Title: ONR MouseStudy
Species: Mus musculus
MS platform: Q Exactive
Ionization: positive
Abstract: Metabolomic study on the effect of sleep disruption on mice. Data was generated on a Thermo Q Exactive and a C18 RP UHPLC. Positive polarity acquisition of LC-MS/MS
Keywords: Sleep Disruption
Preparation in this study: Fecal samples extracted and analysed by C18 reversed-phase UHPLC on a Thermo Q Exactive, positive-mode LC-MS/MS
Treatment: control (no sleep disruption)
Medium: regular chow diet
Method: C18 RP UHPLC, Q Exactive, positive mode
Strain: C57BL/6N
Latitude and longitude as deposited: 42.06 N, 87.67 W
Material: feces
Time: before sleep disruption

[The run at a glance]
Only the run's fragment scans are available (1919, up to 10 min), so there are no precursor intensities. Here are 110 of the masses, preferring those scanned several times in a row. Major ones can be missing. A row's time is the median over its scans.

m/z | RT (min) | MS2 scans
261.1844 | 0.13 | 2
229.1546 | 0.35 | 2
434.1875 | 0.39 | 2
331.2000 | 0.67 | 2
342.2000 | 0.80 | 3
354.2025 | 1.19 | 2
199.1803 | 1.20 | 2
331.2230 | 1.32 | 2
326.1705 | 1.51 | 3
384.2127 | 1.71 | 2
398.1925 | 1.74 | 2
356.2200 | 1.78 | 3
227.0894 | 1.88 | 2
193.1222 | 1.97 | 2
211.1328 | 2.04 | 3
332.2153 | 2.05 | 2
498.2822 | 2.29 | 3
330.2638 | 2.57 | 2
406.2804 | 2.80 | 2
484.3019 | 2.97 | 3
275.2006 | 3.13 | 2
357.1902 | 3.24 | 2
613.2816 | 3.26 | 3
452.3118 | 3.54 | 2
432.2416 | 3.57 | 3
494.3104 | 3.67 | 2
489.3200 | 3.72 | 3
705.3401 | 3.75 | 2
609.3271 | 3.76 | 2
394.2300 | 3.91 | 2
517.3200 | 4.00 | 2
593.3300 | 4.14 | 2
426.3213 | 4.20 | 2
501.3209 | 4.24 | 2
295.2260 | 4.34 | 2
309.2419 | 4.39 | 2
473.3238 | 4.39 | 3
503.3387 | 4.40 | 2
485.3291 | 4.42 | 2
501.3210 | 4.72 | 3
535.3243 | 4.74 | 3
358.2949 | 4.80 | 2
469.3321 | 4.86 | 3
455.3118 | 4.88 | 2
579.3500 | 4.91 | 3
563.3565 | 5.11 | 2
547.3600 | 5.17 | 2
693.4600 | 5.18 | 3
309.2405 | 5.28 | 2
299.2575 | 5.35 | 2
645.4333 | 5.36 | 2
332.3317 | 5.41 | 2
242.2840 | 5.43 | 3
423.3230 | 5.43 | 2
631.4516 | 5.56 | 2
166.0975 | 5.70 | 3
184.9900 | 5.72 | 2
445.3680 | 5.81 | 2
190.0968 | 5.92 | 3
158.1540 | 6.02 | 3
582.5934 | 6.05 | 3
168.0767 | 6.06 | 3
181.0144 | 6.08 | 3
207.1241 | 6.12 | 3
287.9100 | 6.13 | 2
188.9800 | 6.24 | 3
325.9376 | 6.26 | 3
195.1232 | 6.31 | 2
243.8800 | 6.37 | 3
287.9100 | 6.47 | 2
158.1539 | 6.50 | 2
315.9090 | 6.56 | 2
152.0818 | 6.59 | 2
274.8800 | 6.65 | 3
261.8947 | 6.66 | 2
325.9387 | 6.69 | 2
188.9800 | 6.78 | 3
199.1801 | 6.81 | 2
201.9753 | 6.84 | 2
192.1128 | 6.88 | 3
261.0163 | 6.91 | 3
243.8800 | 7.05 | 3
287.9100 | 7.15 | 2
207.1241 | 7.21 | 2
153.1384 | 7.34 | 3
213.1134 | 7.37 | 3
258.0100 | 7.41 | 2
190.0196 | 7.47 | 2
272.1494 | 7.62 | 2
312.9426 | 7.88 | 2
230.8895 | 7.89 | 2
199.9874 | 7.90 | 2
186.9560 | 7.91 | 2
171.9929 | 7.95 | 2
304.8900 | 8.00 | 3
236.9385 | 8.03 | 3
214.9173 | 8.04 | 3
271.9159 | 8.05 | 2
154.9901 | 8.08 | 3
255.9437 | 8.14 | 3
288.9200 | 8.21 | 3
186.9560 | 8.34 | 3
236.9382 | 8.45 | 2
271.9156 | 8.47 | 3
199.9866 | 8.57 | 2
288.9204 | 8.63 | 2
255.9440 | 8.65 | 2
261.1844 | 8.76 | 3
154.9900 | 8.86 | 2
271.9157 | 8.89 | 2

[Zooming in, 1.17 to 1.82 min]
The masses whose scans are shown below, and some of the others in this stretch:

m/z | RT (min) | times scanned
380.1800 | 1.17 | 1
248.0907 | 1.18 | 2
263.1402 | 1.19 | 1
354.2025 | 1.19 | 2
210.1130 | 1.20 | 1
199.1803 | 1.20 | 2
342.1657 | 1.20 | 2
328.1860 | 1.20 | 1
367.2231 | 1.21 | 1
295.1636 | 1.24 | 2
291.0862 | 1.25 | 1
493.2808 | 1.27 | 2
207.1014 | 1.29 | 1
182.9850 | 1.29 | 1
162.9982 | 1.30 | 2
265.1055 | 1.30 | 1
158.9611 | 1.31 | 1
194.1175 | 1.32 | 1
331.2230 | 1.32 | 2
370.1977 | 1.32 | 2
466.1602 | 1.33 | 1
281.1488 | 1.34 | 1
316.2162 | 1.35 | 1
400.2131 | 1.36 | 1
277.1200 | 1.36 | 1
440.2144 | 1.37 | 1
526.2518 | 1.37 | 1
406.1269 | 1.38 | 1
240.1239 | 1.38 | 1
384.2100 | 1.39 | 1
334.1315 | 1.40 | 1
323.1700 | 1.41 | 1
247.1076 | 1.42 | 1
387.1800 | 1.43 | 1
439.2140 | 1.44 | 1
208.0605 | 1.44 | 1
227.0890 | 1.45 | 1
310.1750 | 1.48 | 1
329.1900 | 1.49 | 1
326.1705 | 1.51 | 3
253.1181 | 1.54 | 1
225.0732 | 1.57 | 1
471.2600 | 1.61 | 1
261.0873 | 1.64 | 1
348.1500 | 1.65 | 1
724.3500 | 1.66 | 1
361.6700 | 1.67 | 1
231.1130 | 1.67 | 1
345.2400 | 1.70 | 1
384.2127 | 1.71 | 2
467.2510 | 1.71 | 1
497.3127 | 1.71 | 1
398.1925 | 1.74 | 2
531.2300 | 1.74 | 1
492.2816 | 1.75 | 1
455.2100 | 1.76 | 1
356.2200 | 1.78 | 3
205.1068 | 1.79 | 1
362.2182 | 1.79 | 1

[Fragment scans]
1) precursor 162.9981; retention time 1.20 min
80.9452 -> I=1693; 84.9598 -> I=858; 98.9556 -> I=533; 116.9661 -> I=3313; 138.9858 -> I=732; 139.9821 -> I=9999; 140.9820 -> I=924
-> Reads as inorganic or metal-containing ion. Estimated probability 0.80.

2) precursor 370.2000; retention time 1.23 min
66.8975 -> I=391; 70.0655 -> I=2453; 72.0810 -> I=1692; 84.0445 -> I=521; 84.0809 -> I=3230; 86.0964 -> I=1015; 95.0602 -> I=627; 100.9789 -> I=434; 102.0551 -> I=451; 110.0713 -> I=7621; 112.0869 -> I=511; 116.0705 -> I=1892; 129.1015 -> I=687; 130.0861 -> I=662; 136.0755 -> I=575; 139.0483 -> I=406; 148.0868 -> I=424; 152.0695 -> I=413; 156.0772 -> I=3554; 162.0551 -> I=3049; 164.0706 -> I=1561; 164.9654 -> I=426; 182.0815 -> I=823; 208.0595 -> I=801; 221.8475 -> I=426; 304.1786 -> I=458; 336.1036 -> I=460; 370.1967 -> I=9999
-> Fragments with one fitting formula: 116.0705 C5H10NO2+, 86.0964 C5H12N+, 84.0809 C5H10N+, 72.0810 C4H10N+, 70.0655 C4H8N+. Formula: undetermined. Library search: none.

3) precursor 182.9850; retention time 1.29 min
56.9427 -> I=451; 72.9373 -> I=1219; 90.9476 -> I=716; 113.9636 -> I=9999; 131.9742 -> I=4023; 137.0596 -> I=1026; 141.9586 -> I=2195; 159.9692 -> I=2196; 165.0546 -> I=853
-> Reads as inorganic or metal-containing ion. Estimated probability 0.80.

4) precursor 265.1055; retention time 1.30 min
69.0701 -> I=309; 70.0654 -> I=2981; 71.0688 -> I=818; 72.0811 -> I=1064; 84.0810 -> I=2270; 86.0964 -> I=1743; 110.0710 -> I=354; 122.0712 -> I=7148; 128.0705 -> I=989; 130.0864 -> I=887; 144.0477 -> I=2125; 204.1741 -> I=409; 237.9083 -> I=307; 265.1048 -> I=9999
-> Fragments with one fitting formula: 86.0964 C5H12N+, 84.0810 C5H10N+, 72.0811 C4H10N+, 70.0654 C4H8N+. Formula: undetermined. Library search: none.

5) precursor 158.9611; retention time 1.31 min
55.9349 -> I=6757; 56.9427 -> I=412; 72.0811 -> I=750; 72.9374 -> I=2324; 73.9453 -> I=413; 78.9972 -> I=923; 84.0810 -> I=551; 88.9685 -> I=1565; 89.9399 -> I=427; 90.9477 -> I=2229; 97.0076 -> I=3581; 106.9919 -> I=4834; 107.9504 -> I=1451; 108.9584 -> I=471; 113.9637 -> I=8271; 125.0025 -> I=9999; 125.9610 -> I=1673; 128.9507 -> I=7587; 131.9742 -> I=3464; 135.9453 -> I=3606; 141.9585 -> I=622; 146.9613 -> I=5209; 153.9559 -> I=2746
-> Reads as inorganic or metal-containing ion. Estimated probability 0.80.

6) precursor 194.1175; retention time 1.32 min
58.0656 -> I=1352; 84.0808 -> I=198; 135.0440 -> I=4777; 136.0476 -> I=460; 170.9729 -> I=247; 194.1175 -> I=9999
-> Neutral losses: C3H9N to 135.0440. Assigned product ions: 135.0440 C8H7O2+, 58.0656 C3H8N+. C11H16NO2+; most likely C11H16NO2 as [M]+. No structure assigned. Estimated probability 0.86.
Structure candidates for C11H16NO2 [M]+, most likely first: (4-carboxyphenyl)methyl-trimethylazanium, C[N+](C)(C)Cc1ccc(C(=O)O)cc1: 56%; (3-carboxyphenyl)methyl-trimethylazanium, C[N+](C)(C)Cc1cccc(C(=O)O)c1: 6%; none of these: 38%

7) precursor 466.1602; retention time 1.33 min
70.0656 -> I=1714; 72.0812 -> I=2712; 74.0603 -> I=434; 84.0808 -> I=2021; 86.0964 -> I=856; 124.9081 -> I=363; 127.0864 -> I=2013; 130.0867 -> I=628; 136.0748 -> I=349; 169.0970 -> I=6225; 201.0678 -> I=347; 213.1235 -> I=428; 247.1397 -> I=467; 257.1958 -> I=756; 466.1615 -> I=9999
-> Fragments with one fitting formula: 130.0867 C6H12NO2+, 86.0964 C5H12N+, 84.0808 C5H10N+, 72.0812 C4H10N+, 70.0656 C4H8N+. Formula: undetermined. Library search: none.

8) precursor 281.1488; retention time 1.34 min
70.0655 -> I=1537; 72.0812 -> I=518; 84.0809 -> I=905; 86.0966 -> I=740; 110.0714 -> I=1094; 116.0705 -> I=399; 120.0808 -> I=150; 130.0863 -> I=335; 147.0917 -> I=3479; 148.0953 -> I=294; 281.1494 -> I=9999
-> Fragments: 147.0917 C9H11N2+, 116.0705 C5H10NO2+, 86.0966 C5H12N+, 84.0809 C5H10N+, 72.0812 C4H10N+, 70.0655 C4H8N+. C14H21N2O4+; most likely C14H20N2O4 as [M+H]+. No structure assigned. Estimated probability 0.71.

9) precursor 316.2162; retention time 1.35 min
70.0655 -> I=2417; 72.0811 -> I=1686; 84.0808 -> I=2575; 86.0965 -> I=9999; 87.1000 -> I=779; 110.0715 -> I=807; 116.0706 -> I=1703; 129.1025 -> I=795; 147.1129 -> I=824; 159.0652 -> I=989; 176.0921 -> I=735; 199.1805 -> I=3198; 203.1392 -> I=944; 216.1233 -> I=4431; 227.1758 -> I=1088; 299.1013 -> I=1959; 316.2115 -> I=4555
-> Fragments with one fitting formula: 116.0706 C5H10NO2+, 86.0965 C5H12N+, 84.0808 C5H10N+, 72.0811 C4H10N+, 70.0655 C4H8N+. Formula: undetermined. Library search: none.

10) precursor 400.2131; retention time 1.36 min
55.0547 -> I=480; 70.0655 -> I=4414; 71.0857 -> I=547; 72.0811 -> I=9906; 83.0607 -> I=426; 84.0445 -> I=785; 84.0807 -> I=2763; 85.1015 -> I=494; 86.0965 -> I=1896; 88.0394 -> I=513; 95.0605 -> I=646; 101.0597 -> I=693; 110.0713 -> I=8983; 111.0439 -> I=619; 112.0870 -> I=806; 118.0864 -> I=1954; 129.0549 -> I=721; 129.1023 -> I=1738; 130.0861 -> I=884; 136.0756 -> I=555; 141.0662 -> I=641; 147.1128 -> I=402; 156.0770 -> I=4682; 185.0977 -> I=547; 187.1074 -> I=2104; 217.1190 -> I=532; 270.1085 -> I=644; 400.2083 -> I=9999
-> Fragments with one fitting formula: 118.0864 C5H12NO2+, 86.0965 C5H12N+, 84.0807 C5H10N+, 72.0811 C4H10N+, 70.0655 C4H8N+. Formula: undetermined. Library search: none.

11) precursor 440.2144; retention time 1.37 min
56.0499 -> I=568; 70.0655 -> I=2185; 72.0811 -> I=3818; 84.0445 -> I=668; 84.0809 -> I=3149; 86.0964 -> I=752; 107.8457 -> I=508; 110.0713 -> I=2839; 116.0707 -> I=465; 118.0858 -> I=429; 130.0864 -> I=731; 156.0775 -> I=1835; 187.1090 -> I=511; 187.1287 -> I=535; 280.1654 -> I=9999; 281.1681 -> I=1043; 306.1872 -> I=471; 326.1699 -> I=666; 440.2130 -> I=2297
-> Fragments with one fitting formula: 86.0964 C5H12N+, 84.0809 C5H10N+, 84.0445 C4H6NO+, 72.0811 C4H10N+, 70.0655 C4H8N+. Formula: undetermined. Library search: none.

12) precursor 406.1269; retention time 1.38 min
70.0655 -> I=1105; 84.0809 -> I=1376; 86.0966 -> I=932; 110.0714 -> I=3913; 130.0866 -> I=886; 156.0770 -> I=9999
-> Fragments with one fitting formula: 86.0966 C5H12N+, 84.0809 C5H10N+, 70.0655 C4H8N+. Tentative formulas, best first: C15H24N3O8S+, score 0.19. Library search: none.

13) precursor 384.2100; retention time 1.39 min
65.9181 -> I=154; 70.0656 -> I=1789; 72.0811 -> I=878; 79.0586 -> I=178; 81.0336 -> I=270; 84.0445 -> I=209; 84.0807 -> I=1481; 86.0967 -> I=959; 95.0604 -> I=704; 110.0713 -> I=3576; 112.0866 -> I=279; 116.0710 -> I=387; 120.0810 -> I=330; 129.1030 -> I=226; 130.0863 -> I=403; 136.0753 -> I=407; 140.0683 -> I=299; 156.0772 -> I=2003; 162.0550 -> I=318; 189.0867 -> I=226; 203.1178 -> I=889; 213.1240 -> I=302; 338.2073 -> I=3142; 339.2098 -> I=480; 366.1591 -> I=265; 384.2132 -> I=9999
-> Peaks explained: 338.2073 C17H28N3O4+, 156.0772 C6H10N3O2+, 110.0713 C5H8N3+. C18H30N3O6+; most likely C18H29N3O6 as [M+H]+. No structure assigned. Estimated probability 0.73.
Structure candidates for C18H29N3O6 [M+H]+, most likely first: CCCNC(=O)C1OC1C(=O)NC(C(=O)N1CCCC1C(=O)O)C(C)CC: 19%; none of these: 81%

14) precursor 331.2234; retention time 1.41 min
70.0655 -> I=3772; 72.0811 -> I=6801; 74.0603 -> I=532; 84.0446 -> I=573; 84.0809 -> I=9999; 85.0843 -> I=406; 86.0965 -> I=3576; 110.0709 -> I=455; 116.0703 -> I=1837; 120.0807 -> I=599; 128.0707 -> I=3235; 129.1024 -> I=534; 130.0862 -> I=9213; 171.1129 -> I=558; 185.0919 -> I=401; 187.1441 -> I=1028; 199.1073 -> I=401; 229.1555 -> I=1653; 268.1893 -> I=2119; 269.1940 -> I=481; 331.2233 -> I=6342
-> Peaks explained: 130.0862 C6H12NO2+, 128.0707 C6H10NO2+, 86.0965 C5H12N+, 84.0809 C5H10N+, 72.0811 C4H10N+, 70.0655 C4H8N+. C16H31N2O5+; most likely C16H30N2O5 as [M+H]+. No structure assigned. Estimated probability 0.70.

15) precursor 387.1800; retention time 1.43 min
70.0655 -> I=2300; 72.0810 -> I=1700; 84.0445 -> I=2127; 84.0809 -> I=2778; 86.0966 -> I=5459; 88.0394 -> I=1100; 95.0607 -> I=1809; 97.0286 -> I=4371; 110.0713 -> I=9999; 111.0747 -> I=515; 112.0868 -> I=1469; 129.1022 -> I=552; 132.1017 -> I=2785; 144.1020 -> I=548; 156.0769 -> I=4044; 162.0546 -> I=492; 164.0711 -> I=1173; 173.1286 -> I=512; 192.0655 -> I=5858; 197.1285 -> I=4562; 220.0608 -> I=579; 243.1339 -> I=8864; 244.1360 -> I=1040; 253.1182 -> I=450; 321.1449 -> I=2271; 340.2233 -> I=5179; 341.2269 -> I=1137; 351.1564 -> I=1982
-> Fragments with one fitting formula: 95.0607 C5H7N2+, 86.0966 C5H12N+, 84.0809 C5H10N+, 84.0445 C4H6NO+, 70.0655 C4H8N+. Formula: undetermined. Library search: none.

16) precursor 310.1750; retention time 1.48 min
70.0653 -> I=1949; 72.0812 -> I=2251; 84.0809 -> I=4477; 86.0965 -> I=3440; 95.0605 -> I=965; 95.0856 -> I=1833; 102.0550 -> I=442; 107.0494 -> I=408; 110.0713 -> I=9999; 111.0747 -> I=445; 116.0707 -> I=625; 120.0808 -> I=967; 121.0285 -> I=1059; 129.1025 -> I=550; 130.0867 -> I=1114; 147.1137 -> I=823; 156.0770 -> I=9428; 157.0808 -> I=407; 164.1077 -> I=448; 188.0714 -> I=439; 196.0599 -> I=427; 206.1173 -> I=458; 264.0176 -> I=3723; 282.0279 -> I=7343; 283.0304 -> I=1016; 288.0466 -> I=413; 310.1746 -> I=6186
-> Best ion formula, uncertain: C15H24N3O4+. May be an in-source fragment. Estimated probability 0.59.

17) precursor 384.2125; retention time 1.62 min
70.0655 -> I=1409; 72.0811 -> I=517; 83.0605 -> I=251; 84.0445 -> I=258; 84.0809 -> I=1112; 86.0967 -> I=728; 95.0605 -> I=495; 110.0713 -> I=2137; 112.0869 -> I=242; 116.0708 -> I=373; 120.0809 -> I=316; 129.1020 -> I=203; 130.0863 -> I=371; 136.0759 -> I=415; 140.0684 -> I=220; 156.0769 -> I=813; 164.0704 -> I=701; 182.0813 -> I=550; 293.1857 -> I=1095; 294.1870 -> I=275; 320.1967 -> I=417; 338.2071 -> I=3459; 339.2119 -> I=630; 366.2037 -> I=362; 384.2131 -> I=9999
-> Neutral losses: H2O to 366.2037, CH2O2 to 338.2071, CH2O2 + H2O to 320.1967. Assigned product ions: 338.2071 C17H28N3O4+, 293.1857 C16H25N2O3+, 156.0769 C6H10N3O2+, 110.0713 C5H8N3+, 84.0809 C5H10N+, 70.0655 C4H8N+. C18H30N3O6+; most likely C18H29N3O6 as [M+H]+. No structure assigned. Estimated probability 0.75.
Structure candidates for C18H29N3O6 [M+H]+, most likely first: CCCNC(=O)C1OC1C(=O)NC(C(=O)N1CCCC1C(=O)O)C(C)CC: 19%; none of these: 81%

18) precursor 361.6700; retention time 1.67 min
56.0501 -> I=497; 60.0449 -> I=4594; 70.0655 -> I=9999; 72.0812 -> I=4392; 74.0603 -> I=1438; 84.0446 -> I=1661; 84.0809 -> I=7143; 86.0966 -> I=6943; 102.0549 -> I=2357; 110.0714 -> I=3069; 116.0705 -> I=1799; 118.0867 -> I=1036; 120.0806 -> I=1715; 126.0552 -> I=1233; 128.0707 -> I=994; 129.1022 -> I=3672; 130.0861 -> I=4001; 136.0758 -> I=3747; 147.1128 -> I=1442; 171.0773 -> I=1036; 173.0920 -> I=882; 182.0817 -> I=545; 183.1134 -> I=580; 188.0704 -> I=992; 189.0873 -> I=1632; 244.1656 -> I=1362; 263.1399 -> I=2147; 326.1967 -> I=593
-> Fragments with one fitting formula: 86.0966 C5H12N+, 84.0809 C5H10N+, 72.0812 C4H10N+, 70.0655 C4H8N+, 60.0449 C2H6NO+. Formula: undetermined. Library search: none.

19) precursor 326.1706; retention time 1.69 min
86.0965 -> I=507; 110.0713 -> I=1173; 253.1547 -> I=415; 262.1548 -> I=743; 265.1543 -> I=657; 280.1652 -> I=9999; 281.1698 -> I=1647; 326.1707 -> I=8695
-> Neutral losses: CH2O2 to 280.1652. Peaks explained: 280.1652 C14H22N3O3+, 265.1543 C14H21N2O3+, 262.1548 C14H20N3O2+, 110.0713 C5H8N3+. C15H24N3O5+; most likely C15H23N3O5 as [M+H]+. No structure assigned. Estimated probability 0.81.
Structure candidates for C15H23N3O5 [M+H]+, most likely first: O=C(O)CCCCCCCC(=O)NC(Cc1cnc[nH]1)C(=O)O (in silico): 20%; none of these: 80%

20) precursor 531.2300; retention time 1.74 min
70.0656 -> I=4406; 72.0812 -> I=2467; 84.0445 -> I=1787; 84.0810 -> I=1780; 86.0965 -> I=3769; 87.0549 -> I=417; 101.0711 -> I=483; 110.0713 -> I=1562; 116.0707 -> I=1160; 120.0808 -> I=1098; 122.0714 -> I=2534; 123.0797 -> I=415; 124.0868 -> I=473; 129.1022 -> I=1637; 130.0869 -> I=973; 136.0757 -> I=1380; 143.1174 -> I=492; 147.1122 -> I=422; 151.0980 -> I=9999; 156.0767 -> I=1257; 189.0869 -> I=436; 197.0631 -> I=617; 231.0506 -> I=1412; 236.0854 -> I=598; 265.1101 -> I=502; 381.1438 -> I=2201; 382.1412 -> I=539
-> Fragments with one fitting formula: 86.0965 C5H12N+, 84.0810 C5H10N+, 84.0445 C4H6NO+, 72.0812 C4H10N+, 70.0656 C4H8N+. Formula: undetermined. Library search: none.

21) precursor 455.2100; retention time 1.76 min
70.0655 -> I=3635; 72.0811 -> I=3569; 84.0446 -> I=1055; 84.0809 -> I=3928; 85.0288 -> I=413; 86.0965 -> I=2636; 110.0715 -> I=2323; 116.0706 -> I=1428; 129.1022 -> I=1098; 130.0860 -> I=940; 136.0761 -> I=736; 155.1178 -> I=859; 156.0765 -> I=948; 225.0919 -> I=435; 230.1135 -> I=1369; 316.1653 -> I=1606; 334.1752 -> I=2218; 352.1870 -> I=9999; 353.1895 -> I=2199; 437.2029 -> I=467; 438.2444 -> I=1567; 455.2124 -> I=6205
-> Fragments with one fitting formula: 116.0706 C5H10NO2+, 86.0965 C5H12N+, 84.0809 C5H10N+, 72.0811 C4H10N+, 70.0655 C4H8N+. Tentative formulas, best first: C24H31N4O3S+, score 0.11. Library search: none.

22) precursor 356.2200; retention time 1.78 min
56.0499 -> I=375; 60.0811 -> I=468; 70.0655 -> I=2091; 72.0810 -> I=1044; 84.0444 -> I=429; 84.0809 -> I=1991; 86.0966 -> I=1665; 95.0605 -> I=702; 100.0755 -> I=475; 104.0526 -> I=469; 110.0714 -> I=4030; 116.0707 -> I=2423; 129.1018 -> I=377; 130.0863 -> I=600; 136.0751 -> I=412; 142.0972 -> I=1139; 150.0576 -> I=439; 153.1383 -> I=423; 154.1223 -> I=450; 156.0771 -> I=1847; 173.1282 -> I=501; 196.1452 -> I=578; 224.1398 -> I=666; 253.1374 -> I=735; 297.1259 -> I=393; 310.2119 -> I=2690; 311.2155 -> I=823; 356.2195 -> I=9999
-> Best ion formula, uncertain: C17H30N3O5+. This scan alone may not settle the call. Estimated probability 0.61.

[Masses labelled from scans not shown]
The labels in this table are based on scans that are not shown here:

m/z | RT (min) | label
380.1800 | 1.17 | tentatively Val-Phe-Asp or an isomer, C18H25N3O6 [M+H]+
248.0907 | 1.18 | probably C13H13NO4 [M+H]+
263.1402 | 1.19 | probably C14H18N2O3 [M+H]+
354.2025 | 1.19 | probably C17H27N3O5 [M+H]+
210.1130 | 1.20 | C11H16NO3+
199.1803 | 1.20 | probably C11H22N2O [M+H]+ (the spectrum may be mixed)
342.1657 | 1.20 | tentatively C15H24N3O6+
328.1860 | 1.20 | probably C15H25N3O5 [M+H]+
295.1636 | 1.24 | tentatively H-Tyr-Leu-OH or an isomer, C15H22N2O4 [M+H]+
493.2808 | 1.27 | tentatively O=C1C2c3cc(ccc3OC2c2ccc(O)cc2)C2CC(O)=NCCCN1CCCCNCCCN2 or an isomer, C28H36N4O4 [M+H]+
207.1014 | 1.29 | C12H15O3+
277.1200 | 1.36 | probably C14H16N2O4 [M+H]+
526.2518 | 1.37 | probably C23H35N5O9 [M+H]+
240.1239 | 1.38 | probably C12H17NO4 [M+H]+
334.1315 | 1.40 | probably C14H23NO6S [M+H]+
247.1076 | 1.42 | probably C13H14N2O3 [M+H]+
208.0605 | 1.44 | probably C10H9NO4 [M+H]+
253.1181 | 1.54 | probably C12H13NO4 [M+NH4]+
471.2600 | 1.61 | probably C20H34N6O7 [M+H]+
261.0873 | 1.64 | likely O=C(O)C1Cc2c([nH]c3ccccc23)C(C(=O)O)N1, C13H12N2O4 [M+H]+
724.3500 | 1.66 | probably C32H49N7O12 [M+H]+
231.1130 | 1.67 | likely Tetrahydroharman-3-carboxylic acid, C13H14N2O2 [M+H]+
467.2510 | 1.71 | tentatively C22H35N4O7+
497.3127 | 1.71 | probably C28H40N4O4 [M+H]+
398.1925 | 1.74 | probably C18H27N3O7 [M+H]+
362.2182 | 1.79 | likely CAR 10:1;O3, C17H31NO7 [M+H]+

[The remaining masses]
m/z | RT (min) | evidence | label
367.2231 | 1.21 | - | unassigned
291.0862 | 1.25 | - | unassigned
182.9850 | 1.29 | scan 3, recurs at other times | probably an inorganic or metal-containing ion (perhaps background, or a peak's tail)
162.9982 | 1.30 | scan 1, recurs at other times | probably an inorganic or metal-containing ion (perhaps background, or a peak's tail)
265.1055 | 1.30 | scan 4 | unassigned
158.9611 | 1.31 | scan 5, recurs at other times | probably an inorganic or metal-containing ion (perhaps background, or a peak's tail)
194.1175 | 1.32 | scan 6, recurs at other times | probably C11H16NO2 [M]+ (perhaps background, or a peak's tail)
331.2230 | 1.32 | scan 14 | probably C16H30N2O5 [M+H]+
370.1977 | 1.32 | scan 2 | unassigned
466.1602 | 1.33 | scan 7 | unassigned
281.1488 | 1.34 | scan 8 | probably C14H20N2O4 [M+H]+
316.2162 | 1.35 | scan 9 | unassigned
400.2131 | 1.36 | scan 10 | unassigned
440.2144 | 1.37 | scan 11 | unassigned
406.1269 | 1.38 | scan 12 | unassigned
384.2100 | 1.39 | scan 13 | probably C18H29N3O6 [M+H]+
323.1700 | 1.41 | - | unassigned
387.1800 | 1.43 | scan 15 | unassigned
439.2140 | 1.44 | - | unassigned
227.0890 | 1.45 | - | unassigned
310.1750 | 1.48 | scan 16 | tentatively C15H24N3O4+
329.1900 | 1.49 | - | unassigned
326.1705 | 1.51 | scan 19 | probably C15H23N3O5 [M+H]+
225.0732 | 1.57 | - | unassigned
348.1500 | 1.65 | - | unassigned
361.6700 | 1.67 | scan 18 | unassigned
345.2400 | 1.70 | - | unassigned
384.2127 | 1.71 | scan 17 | probably C18H29N3O6 [M+H]+
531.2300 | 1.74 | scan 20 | unassigned
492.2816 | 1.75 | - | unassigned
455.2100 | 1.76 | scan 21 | unassigned
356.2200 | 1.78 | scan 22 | tentatively C17H30N3O5+
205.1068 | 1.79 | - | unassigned